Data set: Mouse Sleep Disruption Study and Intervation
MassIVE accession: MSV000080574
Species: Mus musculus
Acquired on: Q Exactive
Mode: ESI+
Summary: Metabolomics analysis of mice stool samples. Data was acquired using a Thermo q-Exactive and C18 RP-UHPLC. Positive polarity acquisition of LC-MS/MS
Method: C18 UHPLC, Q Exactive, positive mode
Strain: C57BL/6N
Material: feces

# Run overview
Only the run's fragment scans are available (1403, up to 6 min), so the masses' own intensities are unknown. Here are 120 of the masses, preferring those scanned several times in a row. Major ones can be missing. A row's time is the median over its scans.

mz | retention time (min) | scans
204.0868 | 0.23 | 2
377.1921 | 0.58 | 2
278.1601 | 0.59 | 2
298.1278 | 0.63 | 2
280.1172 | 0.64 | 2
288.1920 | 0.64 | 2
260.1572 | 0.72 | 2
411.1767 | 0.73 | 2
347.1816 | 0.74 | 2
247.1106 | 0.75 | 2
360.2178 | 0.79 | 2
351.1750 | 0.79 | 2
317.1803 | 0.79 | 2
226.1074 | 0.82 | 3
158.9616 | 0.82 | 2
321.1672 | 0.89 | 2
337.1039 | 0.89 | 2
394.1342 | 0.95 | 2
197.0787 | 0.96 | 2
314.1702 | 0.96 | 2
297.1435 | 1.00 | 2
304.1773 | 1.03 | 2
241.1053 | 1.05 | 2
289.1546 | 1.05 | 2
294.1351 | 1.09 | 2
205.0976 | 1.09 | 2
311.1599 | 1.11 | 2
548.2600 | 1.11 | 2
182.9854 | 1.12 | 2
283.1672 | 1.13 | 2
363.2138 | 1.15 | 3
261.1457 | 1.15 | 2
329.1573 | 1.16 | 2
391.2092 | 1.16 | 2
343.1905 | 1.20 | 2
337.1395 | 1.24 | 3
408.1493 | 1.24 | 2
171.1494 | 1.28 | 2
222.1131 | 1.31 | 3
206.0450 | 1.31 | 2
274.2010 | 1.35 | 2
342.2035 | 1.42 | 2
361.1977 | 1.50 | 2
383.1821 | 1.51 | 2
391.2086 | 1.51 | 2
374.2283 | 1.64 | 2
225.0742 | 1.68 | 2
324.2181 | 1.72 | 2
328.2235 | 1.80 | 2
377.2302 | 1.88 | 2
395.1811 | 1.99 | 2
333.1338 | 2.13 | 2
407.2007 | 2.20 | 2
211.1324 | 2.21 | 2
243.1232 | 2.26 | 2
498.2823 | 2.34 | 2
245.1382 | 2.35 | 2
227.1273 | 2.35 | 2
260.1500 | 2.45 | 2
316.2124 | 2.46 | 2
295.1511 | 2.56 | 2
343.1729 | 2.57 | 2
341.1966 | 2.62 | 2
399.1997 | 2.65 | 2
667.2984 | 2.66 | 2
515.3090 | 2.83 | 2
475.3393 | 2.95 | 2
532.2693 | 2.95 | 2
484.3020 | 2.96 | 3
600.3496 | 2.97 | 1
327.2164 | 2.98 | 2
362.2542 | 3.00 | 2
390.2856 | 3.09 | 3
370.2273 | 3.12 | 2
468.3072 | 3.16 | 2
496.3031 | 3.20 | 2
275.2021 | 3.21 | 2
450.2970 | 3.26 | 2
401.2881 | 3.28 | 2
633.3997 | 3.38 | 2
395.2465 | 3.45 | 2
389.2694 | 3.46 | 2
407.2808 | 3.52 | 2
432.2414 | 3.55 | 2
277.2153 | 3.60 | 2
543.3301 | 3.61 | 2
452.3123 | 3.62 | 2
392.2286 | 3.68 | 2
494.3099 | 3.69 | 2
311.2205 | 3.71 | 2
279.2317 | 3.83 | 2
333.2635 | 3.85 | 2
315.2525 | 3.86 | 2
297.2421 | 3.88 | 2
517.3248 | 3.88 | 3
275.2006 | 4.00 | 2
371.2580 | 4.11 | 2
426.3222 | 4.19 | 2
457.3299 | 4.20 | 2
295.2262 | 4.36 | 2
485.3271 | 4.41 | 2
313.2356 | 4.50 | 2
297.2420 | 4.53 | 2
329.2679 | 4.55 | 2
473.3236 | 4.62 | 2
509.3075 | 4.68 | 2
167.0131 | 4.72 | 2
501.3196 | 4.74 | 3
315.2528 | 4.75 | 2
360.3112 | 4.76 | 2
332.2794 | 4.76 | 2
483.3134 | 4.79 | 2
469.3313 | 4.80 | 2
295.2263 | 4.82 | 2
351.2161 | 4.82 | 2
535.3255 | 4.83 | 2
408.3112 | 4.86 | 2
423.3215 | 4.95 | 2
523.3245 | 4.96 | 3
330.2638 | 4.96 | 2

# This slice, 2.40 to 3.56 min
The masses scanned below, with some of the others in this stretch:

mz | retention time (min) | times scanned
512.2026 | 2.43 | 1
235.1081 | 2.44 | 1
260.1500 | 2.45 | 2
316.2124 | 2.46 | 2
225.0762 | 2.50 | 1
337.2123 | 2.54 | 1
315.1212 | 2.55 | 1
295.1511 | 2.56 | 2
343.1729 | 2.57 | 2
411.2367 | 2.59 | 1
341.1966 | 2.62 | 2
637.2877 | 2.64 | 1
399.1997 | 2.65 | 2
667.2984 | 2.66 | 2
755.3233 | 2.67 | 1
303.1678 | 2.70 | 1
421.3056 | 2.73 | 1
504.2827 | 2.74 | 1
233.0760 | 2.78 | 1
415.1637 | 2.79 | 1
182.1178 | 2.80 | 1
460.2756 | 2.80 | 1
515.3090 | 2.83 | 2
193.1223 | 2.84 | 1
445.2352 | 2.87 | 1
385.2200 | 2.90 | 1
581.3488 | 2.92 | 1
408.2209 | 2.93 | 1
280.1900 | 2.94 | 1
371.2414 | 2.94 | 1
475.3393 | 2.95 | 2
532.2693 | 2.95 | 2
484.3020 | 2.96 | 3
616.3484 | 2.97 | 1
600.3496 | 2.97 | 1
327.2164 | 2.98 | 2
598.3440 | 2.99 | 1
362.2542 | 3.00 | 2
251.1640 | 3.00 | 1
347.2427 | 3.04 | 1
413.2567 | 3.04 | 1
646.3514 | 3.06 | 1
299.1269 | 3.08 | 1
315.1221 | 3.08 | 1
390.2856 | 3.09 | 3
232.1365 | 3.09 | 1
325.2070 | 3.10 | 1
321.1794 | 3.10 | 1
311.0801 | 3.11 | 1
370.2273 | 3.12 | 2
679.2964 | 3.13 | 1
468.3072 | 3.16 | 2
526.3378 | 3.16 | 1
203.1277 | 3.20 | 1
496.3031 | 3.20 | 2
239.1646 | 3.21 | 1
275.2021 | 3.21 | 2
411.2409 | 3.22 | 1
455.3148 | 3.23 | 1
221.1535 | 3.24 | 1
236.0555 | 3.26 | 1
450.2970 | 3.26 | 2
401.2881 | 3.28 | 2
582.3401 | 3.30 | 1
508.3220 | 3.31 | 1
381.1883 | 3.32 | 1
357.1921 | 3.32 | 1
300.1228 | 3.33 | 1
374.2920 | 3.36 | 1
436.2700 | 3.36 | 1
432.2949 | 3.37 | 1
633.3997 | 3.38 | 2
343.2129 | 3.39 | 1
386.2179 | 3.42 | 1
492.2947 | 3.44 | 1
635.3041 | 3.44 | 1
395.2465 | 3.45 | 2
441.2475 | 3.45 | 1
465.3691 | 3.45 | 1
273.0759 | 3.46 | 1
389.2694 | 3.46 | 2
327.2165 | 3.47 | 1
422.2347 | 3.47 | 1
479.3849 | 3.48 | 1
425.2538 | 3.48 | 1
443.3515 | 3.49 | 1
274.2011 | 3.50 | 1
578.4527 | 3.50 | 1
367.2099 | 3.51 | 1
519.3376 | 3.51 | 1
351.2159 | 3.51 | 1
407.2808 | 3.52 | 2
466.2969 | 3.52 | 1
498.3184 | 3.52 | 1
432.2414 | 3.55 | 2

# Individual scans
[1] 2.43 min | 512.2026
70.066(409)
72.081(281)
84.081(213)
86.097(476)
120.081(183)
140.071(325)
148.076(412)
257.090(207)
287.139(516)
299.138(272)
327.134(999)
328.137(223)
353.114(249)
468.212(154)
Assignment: Tentative composition C26H30N3O8+. A better scan would help confirm this.

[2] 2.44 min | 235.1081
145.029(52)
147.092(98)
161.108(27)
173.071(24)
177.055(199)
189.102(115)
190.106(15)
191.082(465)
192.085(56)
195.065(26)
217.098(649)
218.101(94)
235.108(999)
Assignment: [M+H]+ of C12H14N2O3; best candidate, uncertain: 4-(2-hydroxyethyl)-6,7-dimethyl-1H-quinoxaline-2,3-dione, Cc1cc2[nH]c(=O)c(=O)n(CCO)c2cc1C.
Ranked candidates for C12H14N2O3 [M+H]+: 4-(2-hydroxyethyl)-6,7-dimethyl-1H-quinoxaline-2,3-dione, Cc1cc2[nH]c(=O)c(=O)n(CCO)c2cc1C: 0.60; 6-methyl-4-morpholin-4-yl-1H-furo[3,4-c]pyridin-3-one, Cc1cc2c(c(N3CCOCC3)n1)C(=O)OC2: 0.06; something else: 0.34

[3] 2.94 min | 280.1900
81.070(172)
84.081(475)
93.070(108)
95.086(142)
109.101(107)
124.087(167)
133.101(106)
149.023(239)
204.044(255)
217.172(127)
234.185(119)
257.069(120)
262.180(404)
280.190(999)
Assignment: C16H26NO3+; most likely C16H25NO3 as [M+H]+. No structure assigned. A better scan would help confirm this.
Ranked candidates for C16H25NO3 [M+H]+: Pyreudione E, CCCCCCCC(O)=C1C(=O)C2CCCCN2C1=O: 0.07; 11-(5-formyl-1H-pyrrol-2-yl)undecanoic acid, O=Cc1ccc(CCCCCCCCCCC(=O)O)[nH]1: 0.03; something else: 0.90

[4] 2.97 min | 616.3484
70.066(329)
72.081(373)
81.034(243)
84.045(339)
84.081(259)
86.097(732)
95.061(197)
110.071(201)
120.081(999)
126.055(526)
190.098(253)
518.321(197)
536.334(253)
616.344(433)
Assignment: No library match. Formula: undetermined. By mass alone: 120.081 C8H10N+, 86.097 C5H12N+, 84.045 C4H6NO+, 72.081 C4H10N+, 70.066 C4H8N+. Possible markers: 120.081 (phenylalanine immonium), 86.097 (leucine or isoleucine immonium), 84.045 (glutamate or glutamine fragment).

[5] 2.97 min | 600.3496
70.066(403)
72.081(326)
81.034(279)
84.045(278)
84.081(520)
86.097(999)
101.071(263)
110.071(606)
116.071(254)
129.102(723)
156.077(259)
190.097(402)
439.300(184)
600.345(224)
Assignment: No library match. Formula: undetermined. By mass alone: 86.097 C5H12N+, 84.081 C5H10N+, 84.045 C4H6NO+, 72.081 C4H10N+, 70.066 C4H8N+. Possible markers: 86.097 (leucine or isoleucine immonium), 84.081 (lysine or pipecolate immonium), 84.045 (glutamate or glutamine fragment).

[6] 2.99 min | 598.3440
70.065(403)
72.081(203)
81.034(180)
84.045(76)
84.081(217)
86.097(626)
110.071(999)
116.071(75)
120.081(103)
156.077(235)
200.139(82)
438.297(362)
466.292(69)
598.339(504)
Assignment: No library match. Formula: undetermined. By mass alone: 120.081 C8H10N+, 86.097 C5H12N+, 84.081 C5H10N+, 72.081 C4H10N+, 70.065 C4H8N+. Possible markers: 86.097 (leucine or isoleucine immonium), 84.081 (lysine or pipecolate immonium), 70.065 (proline immonium).

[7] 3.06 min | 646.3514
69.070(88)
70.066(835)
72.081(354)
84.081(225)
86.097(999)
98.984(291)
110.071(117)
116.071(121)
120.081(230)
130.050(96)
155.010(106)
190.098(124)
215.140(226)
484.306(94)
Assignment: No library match. Formula: undetermined. By mass alone: 120.081 C8H10N+, 86.097 C5H12N+, 84.081 C5H10N+, 72.081 C4H10N+, 70.066 C4H8N+. Possible markers: 120.081 (phenylalanine immonium), 86.097 (leucine or isoleucine immonium), 84.081 (lysine or pipecolate immonium).

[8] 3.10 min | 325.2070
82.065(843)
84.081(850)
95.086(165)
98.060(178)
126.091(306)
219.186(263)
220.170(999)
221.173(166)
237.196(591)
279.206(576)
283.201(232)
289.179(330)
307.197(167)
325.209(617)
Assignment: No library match. Formula: undetermined. Precursor loses H2O to 307.197. By mass alone: 95.086 C7H11+, 84.081 C5H10N+, 82.065 C5H8N+. Possible markers: 84.081 (lysine or pipecolate immonium).

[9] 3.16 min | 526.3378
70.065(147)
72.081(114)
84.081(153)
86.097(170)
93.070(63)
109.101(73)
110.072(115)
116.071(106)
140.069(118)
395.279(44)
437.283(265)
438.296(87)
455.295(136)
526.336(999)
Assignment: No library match. Formula: undetermined. By mass alone: 116.071 C5H10NO2+, 86.097 C5H12N+, 84.081 C5H10N+, 72.081 C4H10N+, 70.065 C4H8N+. Possible markers: 86.097 (leucine or isoleucine immonium), 84.081 (lysine or pipecolate immonium), 70.065 (proline immonium).

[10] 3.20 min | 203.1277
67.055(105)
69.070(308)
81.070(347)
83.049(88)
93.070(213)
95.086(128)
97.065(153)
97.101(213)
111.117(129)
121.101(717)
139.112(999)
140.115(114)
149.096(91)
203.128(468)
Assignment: Fragment formulas: 139.112 C9H15O+, 93.070 C7H9+, 81.070 C6H9+, 69.070 C5H9+. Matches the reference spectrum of Sebacic acid. Formula C10H18O4, ion [M+H]+, structure C(CCCCC(=O)O)CCCC(=O)O. A positional isomer or stereoisomer could give the same spectrum.

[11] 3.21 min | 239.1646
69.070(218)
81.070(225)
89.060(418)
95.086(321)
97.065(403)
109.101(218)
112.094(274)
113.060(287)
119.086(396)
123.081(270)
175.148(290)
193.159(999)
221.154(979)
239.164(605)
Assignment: Level 4: C14H23O3+.

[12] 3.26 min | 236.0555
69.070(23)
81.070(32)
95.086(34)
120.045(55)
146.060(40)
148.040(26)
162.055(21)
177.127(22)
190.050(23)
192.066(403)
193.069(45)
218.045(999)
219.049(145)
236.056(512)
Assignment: C11H10NO5+; most likely C11H9NO5 as [M+H]+. No structure assigned.

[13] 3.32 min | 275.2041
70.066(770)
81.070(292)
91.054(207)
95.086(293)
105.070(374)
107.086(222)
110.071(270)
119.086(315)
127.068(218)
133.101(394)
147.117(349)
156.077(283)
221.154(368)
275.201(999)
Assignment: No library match. Formula: undetermined. By mass alone: 70.066 C4H8N+. Possible markers: 70.066 (proline immonium).

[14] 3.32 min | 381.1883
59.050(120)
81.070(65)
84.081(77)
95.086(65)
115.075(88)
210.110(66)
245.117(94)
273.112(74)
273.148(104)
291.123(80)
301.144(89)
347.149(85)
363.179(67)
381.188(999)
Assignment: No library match. Formula: undetermined. Precursor loses H2O to 363.179. By mass alone: 95.086 C7H11+, 84.081 C5H10N+, 81.070 C6H9+, 59.050 C3H7O+. Possible markers: 84.081 (lysine or pipecolate immonium).

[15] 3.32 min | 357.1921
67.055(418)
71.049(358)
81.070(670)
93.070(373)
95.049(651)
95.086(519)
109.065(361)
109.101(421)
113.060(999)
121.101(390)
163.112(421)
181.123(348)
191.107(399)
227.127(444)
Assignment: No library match. Ranked ion formulas (unconfirmed): C17H30N2O4P+ 0.09. By mass alone: 109.101 C8H13+, 95.086 C7H11+, 93.070 C7H9+, 81.070 C6H9+, 67.055 C5H7+.

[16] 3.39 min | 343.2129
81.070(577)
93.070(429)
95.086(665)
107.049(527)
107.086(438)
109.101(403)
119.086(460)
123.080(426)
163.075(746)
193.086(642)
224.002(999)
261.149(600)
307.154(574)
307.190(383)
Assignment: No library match. Formula: undetermined. By mass alone: 119.086 C9H11+, 107.086 C8H11+, 95.086 C7H11+, 93.070 C7H9+, 81.070 C6H9+.

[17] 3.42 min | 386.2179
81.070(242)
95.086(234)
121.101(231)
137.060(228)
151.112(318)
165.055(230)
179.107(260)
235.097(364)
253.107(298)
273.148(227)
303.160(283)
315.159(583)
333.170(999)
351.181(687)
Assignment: Assigned ions: 351.181 C19H27O6+, 333.170 C19H25O5+, 315.159 C19H23O4+. C19H32NO7+; most likely C19H28O7 as [M+NH4]+. No structure assigned.

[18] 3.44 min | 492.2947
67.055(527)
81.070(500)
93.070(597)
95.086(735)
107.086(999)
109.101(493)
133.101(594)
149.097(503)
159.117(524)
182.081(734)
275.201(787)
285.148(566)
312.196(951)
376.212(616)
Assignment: C27H42NO7+; most likely C27H41NO7 as [M+H]+. No structure assigned.

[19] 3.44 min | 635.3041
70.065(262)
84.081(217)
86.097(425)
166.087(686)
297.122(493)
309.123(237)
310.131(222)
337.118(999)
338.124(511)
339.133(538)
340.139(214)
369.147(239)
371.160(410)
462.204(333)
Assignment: C34H43N4O8+; most likely C34H42N4O8 as [M+H]+. No structure assigned. Class: Tetrapyrroles and derivatives.
Ranked candidates for C34H42N4O8 [M+H]+: CCC1=C(C)C(Cc2[nH]c(C3c4[nH]c(CC5NC(=O)C(C)=C5CCO)c(C)c4C(=O)C3C(=O)OC)c(CCC(=O)O)c2C)NC1=O (in silico): 0.12; something else: 0.88

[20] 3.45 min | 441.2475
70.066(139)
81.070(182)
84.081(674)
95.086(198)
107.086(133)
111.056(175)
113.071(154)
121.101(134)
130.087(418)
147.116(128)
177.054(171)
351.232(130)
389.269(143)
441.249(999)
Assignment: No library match. Formula: undetermined. By mass alone: 113.071 C5H9N2O+, 111.056 C5H7N2O+, 95.086 C7H11+, 84.081 C5H10N+, 81.070 C6H9+. Possible markers: 84.081 (lysine or pipecolate immonium).

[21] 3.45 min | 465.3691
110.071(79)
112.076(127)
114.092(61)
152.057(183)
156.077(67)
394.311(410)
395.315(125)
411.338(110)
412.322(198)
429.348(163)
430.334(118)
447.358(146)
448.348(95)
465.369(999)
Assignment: Peaks explained: 412.322 C27H42NO2+, 394.311 C27H40NO+. Likely 1,3-diaminopropane-CA, CC(CCC(=O)NCCCN)C1CCC2C3C(O)CC4CC(O)CCC4(C)C3CC(O)C12C or a close isomer (C27H48N2O4, [M+H]+).
Ranked candidates: 1,3-diaminopropane-CA, CC(CCC(=O)NCCCN)C1CCC2C3C(O)CC4CC(O)CCC4(C)C3CC(O)C12C as [M+H]+: 0.11; CC(CCC(=O)NCCCN)C1CCC2C3C(O)C(O)C4CC(O)CCC4(C)C3CCC12C as [M+H]+ (in silico): 0.07; CC(CCC(=O)NC1CC1)C1CCC2C3C(O)CC4CC(O)CCC4(C)C3CC(O)C12C as [M+NH4]+: 0.05; something else: 0.77

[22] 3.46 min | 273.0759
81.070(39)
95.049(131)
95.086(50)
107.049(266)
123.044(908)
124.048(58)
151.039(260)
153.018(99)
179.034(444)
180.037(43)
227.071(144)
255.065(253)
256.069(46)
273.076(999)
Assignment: Fragments: 179.034 C9H7O4+, 123.044 C7H7O2+, 107.049 C7H7O+. Tentatively BIDD:ER0071, O=C1c2c(O)cc(O)cc2OCC1c1ccc(O)cc1 or a related isomer (C15H12O5, [M+H]+).
Ranked candidates for C15H12O5 [M+H]+: BIDD:ER0071, O=C1c2c(O)cc(O)cc2OCC1c1ccc(O)cc1: 0.34; 6-Hydroxydihydrodaidzein, O=C1c2cc(O)c(O)cc2OCC1c1ccc(O)cc1: 0.19; 6,7-dihydroxy-3-(4-hydroxyphenyl)-3,4-dihydrochromen-2-one, O=C1Oc2cc(O)c(O)cc2CC1c1ccc(O)cc1: 0.09; 7,8-dihydroxy-3-(4-hydroxyphenyl)-3,4-dihydrochromen-2-one, O=C1Oc2c(ccc(O)c2O)CC1c1ccc(O)cc1: 0.07; 8-Hydroxydihydrodaidzein, O=C1c2ccc(O)c(O)c2OCC1c1ccc(O)cc1: 0.07; something else: 0.24

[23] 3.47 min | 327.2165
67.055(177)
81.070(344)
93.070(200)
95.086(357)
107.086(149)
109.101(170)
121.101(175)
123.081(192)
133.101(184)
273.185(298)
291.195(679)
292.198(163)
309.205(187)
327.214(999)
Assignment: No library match. Formula: undetermined. Precursor loses H2O to 309.205, 2 H2O to 291.195, 3 H2O to 273.185. By mass alone: 109.101 C8H13+, 95.086 C7H11+, 93.070 C7H9+, 81.070 C6H9+, 67.055 C5H7+.

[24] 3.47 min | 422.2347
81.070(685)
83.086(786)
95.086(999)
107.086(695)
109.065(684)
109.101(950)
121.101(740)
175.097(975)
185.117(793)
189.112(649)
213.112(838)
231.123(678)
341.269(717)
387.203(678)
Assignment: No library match. Formula: undetermined. By mass alone: 109.101 C8H13+, 107.086 C8H11+, 95.086 C7H11+, 83.086 C6H11+, 81.070 C6H9+.

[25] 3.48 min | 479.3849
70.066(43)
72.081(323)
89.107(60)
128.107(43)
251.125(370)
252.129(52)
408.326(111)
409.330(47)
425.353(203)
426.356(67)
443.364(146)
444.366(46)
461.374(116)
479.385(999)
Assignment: Fragment formulas: 461.374 C28H49N2O3+, 443.364 C28H47N2O2+, 425.353 C28H45N2O+, 408.326 C28H42NO+, 89.107 C4H13N2+, 72.081 C4H10N+. Ion formula C28H51N2O4+; adduct and structure open.

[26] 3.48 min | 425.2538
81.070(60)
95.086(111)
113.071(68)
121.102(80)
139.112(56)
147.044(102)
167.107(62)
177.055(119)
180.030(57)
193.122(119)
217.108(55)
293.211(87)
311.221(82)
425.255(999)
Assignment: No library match. Formula: undetermined. Precursor loses C5H8O4 to 293.211. By mass alone: 139.112 C9H15O+, 113.071 C5H9N2O+, 95.086 C7H11+, 81.070 C6H9+.

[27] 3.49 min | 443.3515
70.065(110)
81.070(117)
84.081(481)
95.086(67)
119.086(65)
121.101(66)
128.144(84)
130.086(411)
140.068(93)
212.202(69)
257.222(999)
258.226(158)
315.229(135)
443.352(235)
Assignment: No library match. Formula: undetermined. By mass alone: 128.144 C8H18N+, 95.086 C7H11+, 84.081 C5H10N+, 81.070 C6H9+, 70.065 C4H8N+. Possible markers: 84.081 (lysine or pipecolate immonium).

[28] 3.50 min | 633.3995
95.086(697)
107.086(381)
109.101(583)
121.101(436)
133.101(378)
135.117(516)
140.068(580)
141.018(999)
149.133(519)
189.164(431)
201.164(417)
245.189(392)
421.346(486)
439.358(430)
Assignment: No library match. Formula: undetermined. By mass alone: 149.133 C11H17+, 135.117 C10H15+, 109.101 C8H13+, 107.086 C8H11+, 95.086 C7H11+.

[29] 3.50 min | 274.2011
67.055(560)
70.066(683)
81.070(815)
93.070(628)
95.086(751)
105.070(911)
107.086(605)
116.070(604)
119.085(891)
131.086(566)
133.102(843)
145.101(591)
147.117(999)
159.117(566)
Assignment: C14H28NO4+; most likely C14H27NO4 as [M+H]+. No structure assigned.

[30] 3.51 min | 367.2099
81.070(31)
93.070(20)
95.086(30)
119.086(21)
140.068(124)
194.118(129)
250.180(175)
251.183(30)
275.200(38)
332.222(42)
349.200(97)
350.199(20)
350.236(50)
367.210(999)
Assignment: Tentative composition C18H32NaO6+. This spectrum alone may not be enough to confirm it.

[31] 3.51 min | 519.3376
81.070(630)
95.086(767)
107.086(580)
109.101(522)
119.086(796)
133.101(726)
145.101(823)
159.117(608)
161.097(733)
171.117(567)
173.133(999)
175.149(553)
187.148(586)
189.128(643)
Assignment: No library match. Ranked ion formulas (unconfirmed): C36H43N2O+ 0.09. By mass alone: 173.133 C13H17+, 145.101 C11H13+, 119.086 C9H11+, 95.086 C7H11+, 81.070 C6H9+.

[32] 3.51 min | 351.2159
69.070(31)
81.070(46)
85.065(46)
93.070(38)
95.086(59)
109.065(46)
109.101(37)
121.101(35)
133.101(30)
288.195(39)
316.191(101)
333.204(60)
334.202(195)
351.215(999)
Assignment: C20H31O5+; most likely C20H30O5 as [M+H]+. No structure assigned. A better scan would help confirm this.
Ranked candidates for C20H30O5 [M+H]+: Andrographolide, C=C1CCC2C(C)(CO)C(O)CCC2(C)C1CC=C1C(=O)OCC1O: 0.39; CC1C(O)C(=O)C2C(C)(C)CCCC2(C)C12CCC1(COC(=O)C1)O2: 0.03; something else: 0.58

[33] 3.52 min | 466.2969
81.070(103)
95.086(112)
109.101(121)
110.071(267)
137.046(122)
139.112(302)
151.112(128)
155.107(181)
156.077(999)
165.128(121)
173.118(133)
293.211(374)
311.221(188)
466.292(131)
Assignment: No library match. Formula: undetermined. By mass alone: 109.101 C8H13+, 95.086 C7H11+, 81.070 C6H9+.

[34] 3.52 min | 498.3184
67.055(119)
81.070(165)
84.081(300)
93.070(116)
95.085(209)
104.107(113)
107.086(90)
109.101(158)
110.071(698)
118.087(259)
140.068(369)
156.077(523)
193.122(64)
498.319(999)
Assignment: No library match. Formula: undetermined. By mass alone: 118.087 C5H12NO2+, 109.101 C8H13+, 95.085 C7H11+, 84.081 C5H10N+, 81.070 C6H9+. Possible markers: 84.081 (lysine or pipecolate immonium).

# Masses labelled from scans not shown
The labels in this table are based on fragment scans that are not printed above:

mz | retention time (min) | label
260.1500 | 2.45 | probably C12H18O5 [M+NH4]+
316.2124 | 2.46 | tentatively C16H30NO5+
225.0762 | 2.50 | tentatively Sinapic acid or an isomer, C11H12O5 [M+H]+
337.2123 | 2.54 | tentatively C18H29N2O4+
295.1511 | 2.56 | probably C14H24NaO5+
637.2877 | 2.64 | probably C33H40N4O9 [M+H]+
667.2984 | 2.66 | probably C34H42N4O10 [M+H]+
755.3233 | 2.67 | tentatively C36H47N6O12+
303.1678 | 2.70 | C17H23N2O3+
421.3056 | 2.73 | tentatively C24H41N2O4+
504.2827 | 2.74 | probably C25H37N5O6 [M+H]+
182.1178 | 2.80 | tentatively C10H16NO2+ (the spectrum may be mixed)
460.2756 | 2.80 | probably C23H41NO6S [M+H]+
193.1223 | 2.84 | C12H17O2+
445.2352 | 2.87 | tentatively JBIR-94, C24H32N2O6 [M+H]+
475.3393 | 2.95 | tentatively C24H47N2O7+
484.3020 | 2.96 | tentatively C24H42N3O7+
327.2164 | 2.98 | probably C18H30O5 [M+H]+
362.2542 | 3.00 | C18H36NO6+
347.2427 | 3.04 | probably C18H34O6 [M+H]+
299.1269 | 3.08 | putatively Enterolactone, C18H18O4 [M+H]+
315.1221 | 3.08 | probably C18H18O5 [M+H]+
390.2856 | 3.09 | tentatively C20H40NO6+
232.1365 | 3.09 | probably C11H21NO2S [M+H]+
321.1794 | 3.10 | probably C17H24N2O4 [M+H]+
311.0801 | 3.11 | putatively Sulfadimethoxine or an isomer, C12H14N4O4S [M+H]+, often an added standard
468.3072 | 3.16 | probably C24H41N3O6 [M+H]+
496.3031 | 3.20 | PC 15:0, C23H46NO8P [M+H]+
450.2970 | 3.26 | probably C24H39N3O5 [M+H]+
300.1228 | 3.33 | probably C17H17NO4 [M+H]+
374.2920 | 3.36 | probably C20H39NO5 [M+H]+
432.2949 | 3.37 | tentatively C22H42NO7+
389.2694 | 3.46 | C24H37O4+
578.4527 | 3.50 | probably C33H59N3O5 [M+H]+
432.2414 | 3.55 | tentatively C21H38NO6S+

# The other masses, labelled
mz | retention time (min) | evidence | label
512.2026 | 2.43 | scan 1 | tentatively C26H30N3O8+
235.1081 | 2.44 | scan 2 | tentatively 4-(2-hydroxyethyl)-6,7-dimethyl-1H-quinoxaline-2,3-dione, C12H14N2O3 [M+H]+
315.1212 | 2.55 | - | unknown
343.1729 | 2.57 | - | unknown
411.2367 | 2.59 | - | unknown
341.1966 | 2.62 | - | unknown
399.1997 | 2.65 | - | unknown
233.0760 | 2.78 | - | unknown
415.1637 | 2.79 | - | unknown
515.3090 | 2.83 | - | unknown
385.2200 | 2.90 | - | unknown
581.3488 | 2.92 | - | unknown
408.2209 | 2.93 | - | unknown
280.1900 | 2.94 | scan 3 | probably C16H25NO3 [M+H]+
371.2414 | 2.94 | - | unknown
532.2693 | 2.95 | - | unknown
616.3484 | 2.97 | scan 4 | unknown
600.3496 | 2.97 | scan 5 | unknown
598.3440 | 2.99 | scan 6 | unknown
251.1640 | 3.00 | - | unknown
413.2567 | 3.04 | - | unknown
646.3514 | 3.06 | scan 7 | unknown
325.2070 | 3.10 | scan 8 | unknown
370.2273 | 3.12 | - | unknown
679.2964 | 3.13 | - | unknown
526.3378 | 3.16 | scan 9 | unknown
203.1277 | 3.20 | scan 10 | putatively Sebacic acid, C10H18O4 [M+H]+
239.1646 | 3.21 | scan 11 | C14H23O3+
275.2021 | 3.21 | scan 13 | unknown
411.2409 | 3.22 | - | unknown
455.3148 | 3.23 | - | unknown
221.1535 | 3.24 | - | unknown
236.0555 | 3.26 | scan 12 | probably C11H9NO5 [M+H]+
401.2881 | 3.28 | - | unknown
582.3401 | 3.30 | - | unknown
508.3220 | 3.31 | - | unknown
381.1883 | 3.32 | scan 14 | unknown
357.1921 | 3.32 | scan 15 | unknown
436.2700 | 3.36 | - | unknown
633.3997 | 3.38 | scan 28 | unknown
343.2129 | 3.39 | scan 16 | unknown
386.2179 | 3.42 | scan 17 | probably C19H28O7 [M+NH4]+
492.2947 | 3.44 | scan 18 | probably C27H41NO7 [M+H]+
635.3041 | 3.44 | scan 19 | probably C34H42N4O8 [M+H]+
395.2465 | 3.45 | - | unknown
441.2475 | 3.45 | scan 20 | unknown
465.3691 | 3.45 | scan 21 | likely 1,3-diaminopropane-CA or an isomer, C27H48N2O4 [M+H]+
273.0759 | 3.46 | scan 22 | tentatively BIDD:ER0071 or an isomer, C15H12O5 [M+H]+
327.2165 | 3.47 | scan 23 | unknown
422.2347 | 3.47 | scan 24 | unknown
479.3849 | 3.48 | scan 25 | C28H51N2O4+
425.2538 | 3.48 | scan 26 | unknown
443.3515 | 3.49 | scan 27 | unknown
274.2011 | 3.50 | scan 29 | probably C14H27NO4 [M+H]+
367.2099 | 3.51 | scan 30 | tentatively C18H32NaO6+
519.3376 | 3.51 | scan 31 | unknown
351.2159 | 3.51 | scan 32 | probably C20H30O5 [M+H]+
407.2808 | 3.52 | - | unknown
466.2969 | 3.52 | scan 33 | unknown
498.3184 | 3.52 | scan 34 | unknown